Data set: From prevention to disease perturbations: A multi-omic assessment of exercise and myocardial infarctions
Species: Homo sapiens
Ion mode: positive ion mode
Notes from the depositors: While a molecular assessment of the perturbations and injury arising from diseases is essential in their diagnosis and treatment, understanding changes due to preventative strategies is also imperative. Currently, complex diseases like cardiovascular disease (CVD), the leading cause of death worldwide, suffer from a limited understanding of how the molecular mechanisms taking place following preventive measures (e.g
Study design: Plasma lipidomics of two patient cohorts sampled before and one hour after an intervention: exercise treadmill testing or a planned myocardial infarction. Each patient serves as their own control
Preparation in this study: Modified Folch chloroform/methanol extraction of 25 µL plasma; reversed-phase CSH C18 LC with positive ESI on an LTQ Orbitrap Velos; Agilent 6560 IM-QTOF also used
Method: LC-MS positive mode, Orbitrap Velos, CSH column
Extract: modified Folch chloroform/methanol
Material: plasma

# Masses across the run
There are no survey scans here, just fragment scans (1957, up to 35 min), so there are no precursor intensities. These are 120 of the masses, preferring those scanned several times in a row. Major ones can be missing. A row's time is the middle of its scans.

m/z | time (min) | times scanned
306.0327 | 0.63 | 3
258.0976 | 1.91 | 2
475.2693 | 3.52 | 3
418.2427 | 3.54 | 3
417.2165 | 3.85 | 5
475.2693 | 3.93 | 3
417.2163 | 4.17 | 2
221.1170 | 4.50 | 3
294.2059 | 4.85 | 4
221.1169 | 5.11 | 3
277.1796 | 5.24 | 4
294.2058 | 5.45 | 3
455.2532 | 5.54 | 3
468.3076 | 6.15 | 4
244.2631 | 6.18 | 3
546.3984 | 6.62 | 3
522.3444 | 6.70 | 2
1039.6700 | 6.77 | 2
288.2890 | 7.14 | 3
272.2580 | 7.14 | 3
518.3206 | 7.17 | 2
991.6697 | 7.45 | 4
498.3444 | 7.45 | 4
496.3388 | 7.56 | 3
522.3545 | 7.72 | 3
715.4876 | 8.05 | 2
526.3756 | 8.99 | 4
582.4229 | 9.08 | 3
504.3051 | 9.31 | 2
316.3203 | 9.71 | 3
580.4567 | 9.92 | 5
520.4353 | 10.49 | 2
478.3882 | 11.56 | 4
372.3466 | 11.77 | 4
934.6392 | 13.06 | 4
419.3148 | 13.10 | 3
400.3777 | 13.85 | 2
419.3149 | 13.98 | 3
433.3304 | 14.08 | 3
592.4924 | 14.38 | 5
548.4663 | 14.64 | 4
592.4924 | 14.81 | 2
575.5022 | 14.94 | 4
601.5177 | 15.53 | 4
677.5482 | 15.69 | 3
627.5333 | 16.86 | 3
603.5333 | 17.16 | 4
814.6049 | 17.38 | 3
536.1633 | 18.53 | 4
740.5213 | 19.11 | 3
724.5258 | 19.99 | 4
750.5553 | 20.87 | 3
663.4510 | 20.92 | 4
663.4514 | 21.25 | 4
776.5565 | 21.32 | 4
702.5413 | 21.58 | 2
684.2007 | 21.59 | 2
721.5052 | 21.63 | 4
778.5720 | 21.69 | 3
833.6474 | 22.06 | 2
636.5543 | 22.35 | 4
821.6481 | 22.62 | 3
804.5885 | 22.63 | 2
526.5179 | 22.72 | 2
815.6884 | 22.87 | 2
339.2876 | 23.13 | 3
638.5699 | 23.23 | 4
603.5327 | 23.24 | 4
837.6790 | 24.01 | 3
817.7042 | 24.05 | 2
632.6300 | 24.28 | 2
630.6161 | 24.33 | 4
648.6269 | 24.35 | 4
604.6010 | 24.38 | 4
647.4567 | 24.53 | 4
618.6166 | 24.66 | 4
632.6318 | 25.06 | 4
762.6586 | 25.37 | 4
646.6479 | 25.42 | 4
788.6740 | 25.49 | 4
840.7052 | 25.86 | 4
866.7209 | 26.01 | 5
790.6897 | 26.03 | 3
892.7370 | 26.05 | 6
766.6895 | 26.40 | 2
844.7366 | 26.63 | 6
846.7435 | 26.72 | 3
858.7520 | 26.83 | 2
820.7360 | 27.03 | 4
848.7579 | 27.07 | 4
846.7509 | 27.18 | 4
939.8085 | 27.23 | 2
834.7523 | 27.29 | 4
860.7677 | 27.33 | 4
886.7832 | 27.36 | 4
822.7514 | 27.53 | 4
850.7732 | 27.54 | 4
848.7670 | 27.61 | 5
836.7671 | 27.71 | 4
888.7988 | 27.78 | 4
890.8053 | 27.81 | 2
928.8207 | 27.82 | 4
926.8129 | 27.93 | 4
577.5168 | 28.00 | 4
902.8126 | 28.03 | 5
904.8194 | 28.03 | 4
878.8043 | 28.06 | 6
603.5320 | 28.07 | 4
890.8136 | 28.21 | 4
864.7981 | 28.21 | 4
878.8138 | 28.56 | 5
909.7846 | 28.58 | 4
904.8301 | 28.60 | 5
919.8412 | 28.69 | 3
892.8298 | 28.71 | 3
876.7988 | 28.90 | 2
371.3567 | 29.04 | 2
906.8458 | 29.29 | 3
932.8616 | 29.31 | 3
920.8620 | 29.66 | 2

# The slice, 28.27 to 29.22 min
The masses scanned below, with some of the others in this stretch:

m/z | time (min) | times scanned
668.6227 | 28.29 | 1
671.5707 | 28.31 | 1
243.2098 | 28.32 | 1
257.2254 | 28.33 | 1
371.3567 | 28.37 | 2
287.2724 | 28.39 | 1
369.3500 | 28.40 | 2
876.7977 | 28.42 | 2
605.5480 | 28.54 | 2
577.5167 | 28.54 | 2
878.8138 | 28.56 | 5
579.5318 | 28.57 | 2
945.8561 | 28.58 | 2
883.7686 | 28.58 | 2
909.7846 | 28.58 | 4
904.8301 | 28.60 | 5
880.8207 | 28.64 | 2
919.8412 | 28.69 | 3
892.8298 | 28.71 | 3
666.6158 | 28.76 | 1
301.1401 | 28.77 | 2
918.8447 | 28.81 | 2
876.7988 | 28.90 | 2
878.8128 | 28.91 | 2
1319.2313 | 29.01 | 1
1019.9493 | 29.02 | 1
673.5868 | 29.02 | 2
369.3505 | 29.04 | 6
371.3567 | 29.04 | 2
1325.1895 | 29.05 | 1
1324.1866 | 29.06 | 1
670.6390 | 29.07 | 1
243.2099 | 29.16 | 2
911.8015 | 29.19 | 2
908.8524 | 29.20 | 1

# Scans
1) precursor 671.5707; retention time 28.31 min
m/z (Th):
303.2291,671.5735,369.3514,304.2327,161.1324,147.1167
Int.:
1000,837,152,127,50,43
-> A weak lead: CE 18:2, C45H76O2, [M+Na]+. Confidence 0.57.
Peak assignments:
671.5735: C45H76NaO2+ (precursor)
369.3514: C27H45+
303.2291: C18H32NaO2+
161.1324: C12H17+
147.1167: C11H15+

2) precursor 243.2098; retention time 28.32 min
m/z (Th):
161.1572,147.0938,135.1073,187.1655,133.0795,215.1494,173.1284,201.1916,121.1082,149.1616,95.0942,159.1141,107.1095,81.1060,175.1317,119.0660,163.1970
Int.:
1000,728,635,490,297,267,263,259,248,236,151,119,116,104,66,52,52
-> Composition C18H27+; not identified further. This scan alone may not settle the call. Much of the strong signal is not assigned to this ion.

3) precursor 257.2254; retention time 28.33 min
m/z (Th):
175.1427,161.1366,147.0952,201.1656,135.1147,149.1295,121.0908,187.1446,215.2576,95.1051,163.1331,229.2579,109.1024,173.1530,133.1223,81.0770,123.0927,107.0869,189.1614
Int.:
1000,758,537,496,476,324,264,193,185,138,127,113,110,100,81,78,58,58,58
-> Tentative composition C19H29+. Much of the strong signal is not assigned to this ion.

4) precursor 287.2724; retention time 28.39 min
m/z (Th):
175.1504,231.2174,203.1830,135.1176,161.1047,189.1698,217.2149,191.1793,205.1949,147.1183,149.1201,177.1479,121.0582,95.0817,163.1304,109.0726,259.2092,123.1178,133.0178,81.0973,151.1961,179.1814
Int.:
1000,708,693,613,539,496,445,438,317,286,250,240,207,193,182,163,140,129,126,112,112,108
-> Composition C21H35+; not identified further. This scan alone may not settle the call. Much of the strong signal is not assigned to this ion.

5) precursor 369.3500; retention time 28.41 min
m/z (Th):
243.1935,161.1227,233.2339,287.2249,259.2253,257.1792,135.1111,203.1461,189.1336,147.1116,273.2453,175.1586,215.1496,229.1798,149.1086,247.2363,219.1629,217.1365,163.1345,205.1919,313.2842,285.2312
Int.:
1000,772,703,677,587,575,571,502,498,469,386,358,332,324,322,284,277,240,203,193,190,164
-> Tentative composition C27H45+. This scan alone may not settle the call. Much of the strong signal is not assigned to this ion.

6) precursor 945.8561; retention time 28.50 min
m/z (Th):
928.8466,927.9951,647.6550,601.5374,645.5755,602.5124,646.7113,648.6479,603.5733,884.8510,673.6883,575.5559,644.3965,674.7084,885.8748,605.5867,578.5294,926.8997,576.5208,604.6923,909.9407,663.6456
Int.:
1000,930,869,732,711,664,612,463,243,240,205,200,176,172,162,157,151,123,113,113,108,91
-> Tentative composition C59H113N2O6+. Another ion of the same compound would help confirm this. Confidence 0.76.
Peak assignments:
673.6883: C46H89O2+
645.5755: C37H77N2O6+
605.5867: C40H77O3+
603.5733: C40H75O3+
602.5124: C38H68NO4+
601.5374: C36H73O6+
576.5208: C33H70NO6+

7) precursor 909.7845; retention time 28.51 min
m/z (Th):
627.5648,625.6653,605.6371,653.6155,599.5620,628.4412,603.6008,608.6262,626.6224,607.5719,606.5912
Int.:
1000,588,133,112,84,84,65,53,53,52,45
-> Composition C57H106NaO6+; not identified further. This scan alone may not settle the call.

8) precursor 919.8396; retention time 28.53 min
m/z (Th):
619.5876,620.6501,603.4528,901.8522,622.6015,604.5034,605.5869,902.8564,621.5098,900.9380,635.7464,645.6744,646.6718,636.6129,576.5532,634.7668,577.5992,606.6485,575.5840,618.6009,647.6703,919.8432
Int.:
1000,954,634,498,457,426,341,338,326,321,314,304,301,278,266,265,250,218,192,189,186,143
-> Tentative composition C57H111N2O6+. This scan alone may not settle the call.

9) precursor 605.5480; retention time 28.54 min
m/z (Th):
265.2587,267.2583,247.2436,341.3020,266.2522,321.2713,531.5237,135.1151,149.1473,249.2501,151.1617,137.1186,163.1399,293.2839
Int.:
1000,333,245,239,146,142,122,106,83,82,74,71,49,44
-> Tentative composition C39H73O4+. Much of the strong signal is not assigned to this ion.

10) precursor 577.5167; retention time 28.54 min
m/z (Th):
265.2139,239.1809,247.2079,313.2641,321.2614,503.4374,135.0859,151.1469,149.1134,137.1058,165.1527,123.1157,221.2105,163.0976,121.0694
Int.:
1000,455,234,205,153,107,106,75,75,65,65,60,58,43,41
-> Composition C37H69O4+; not identified further. This scan alone may not settle the call.

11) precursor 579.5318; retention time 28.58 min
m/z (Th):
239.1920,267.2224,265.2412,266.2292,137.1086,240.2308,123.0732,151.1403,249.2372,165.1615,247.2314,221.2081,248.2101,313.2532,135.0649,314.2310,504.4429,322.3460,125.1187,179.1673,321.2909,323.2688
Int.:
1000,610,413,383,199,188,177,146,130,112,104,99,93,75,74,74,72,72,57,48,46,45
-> Composition C37H71O4+; not identified further. This scan alone may not settle the call. Much of the strong signal is not assigned to this ion.

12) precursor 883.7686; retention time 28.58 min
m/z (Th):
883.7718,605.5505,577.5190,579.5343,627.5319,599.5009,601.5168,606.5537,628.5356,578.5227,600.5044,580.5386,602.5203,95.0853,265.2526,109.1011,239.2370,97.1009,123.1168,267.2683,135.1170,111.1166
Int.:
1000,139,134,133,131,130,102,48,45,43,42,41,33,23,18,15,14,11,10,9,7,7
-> Likely formula C55H104O6 ([M+Na]+, ion C55H104NaO6+). Confidence 0.99. Likely class: Glycerolipids.
Peak assignments:
883.7718: C55H104NaO6+ (precursor)
627.5319: C39H72NaO4+
605.5505: C39H73O4+
599.5009: C37H68NaO4+
577.5190: C37H69O4+
267.2683: C18H35O+
265.2526: C18H33O+
239.2370: C16H31O+
135.1170: C10H15+
123.1168: C9H15+
111.1166: C8H15+
109.1011: C8H13+
97.1009: C7H13+
95.0853: C7H11+

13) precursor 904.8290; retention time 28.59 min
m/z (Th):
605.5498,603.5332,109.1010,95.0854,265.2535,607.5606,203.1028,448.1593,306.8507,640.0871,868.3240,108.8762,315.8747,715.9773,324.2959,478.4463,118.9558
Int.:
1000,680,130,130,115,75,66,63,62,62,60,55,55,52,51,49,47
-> Lipid: TG 54:2 (C57H106O6, [M+NH4]+).
Peak assignments:
605.5498: C39H73O4+
603.5332: C39H71O4+
265.2535: C18H33O+
109.1010: C8H13+
95.0854: C7H11+

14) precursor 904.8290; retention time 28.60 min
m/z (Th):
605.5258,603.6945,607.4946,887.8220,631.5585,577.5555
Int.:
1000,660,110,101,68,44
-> Tentative composition C57H110NO6+. Much of the strong signal is not assigned to this ion.

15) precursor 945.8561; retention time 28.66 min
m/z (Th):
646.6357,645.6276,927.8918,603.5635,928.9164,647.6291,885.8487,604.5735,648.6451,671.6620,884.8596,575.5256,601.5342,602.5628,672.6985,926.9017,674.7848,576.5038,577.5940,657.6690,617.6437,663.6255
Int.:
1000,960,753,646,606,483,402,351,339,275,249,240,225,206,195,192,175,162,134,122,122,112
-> Composition C59H113N2O6+; not identified further. Another ion of the same compound would help confirm this. Confidence 0.90.
Peak assignments:
885.8487: C58H111NO4+•
672.6985: C46H90NO+
671.6620: C41H87N2O4+
663.6255: C43H83O4+
645.6276: C42H81N2O2+
603.5635: C35H75N2O5+
602.5628: C40H74O3+•
577.5940: C39H77O2+
575.5256: C34H71O6+

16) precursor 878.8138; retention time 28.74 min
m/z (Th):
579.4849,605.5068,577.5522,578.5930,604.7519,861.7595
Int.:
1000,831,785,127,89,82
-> Appears at about the same time as scan 12, and together they fit one molecule, C55H104O6, as [M+Na]+ there and [M+NH4]+ here. The ion is then C55H108NO6+.
Peak assignments:
579.4849: C35H65NO5+•
577.5522: C38H73O3+

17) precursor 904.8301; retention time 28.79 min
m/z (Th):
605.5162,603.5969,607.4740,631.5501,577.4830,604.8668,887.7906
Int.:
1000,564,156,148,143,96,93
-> Tentative composition C57H110NO6+. This scan alone may not settle the call. Confidence 0.73.
Peak assignments:
631.5501: C40H73NO4+•
605.5162: C38H69O5+
577.4830: C36H65O5+

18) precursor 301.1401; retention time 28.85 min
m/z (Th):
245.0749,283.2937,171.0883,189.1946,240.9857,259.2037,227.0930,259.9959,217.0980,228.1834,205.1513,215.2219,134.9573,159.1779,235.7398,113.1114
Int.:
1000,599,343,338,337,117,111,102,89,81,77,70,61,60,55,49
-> Tentative composition C16H22NaO4+. This scan alone may not settle the call.

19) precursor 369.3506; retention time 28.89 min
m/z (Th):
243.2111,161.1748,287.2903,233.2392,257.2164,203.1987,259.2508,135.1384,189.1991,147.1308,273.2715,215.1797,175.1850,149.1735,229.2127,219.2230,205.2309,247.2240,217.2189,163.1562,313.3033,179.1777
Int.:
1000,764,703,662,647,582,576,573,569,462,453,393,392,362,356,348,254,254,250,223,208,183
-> Tentative composition C27H45+. Much of the strong signal is not assigned to this ion.

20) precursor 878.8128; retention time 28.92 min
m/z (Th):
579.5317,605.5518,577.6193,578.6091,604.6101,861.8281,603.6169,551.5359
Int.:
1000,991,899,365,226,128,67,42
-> Likely formula C55H104O6 ([M+NH4]+, ion C55H108NO6+). Confidence 0.93. Likely class: Glycerolipids. This scan alone may not settle the call.
Peak assignments:
605.5518: C39H73O4+
579.5317: C37H71O4+

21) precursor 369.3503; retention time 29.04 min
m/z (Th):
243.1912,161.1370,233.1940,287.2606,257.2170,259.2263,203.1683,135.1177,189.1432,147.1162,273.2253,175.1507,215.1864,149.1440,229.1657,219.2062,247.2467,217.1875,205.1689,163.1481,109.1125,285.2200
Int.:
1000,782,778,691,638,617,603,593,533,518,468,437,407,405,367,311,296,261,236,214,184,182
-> Tentative composition C27H45+. This scan alone may not settle the call. Much of the strong signal is not assigned to this ion.

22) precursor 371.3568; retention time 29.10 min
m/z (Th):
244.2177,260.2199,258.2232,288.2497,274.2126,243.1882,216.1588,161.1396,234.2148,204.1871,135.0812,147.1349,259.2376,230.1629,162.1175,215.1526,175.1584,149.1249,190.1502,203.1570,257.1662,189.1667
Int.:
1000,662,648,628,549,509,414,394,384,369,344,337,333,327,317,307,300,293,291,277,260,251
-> By mass alone: 161.1396 C6H17N4O+.

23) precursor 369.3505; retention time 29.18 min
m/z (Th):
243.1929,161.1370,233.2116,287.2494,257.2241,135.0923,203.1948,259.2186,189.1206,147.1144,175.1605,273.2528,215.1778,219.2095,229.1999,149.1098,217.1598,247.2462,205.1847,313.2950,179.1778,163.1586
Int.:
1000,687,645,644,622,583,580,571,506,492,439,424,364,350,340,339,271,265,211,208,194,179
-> Tentative composition C27H45+. This scan alone may not settle the call. Much of the strong signal is not assigned to this ion.

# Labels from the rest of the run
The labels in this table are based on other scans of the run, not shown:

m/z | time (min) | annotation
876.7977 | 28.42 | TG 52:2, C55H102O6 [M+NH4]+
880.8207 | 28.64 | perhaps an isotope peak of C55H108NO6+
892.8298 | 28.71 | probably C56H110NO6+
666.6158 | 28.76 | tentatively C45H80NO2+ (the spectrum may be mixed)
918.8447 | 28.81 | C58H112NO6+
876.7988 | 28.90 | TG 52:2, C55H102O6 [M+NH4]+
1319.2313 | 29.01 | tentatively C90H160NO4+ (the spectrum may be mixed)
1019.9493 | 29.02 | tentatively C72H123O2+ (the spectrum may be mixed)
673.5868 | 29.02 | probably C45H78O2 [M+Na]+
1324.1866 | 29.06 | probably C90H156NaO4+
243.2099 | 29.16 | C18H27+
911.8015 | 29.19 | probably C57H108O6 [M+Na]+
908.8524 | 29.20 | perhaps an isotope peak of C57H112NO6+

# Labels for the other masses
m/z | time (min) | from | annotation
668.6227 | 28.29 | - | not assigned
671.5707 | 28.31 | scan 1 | tentatively CE 18:2, C45H76O2 [M+Na]+
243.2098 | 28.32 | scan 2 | probably C18H27+ (the spectrum may be mixed)
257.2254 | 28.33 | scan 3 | tentatively C19H29+ (the spectrum may be mixed)
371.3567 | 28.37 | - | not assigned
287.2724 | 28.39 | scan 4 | probably C21H35+ (the spectrum may be mixed)
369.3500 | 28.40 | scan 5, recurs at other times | tentatively C27H45+ (the spectrum may be mixed) (perhaps background, or a peak's tail)
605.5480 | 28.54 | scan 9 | tentatively C39H73O4+ (the spectrum may be mixed)
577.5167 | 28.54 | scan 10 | probably C37H69O4+
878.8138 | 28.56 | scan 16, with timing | probably [M+NH4]+ of the molecule that gives 883.7686 (C55H104O6)
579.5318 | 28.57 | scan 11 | probably C37H71O4+ (the spectrum may be mixed)
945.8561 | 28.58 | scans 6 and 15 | tentatively C59H113N2O6+
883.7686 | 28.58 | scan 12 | probably C55H104O6 [M+Na]+
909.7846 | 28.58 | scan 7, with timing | probably [M+Na]+ of the molecule that gives 904.8301 (TG 54:2)
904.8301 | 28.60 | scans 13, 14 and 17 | TG 54:2, C57H106O6 [M+NH4]+
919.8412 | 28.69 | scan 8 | tentatively C57H111N2O6+
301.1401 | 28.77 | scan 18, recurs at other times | tentatively C16H22NaO4+ (perhaps background, or a peak's tail)
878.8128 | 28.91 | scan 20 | probably C55H104O6 [M+NH4]+
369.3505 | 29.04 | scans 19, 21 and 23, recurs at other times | tentatively C27H45+ (the spectrum may be mixed) (perhaps background, or a peak's tail)
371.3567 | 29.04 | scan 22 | not assigned
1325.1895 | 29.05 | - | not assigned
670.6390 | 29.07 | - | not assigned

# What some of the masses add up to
- At 28.58 min, 2 masses probably come from one molecule, C55H104O6: 883.7686 [M+Na]+ and 878.8138 [M+NH4]+.
- At 28.60 min, 2 masses probably come from one molecule, TG 54:2 (C57H106O6): 904.8301 [M+NH4]+ and 909.7846 [M+Na]+.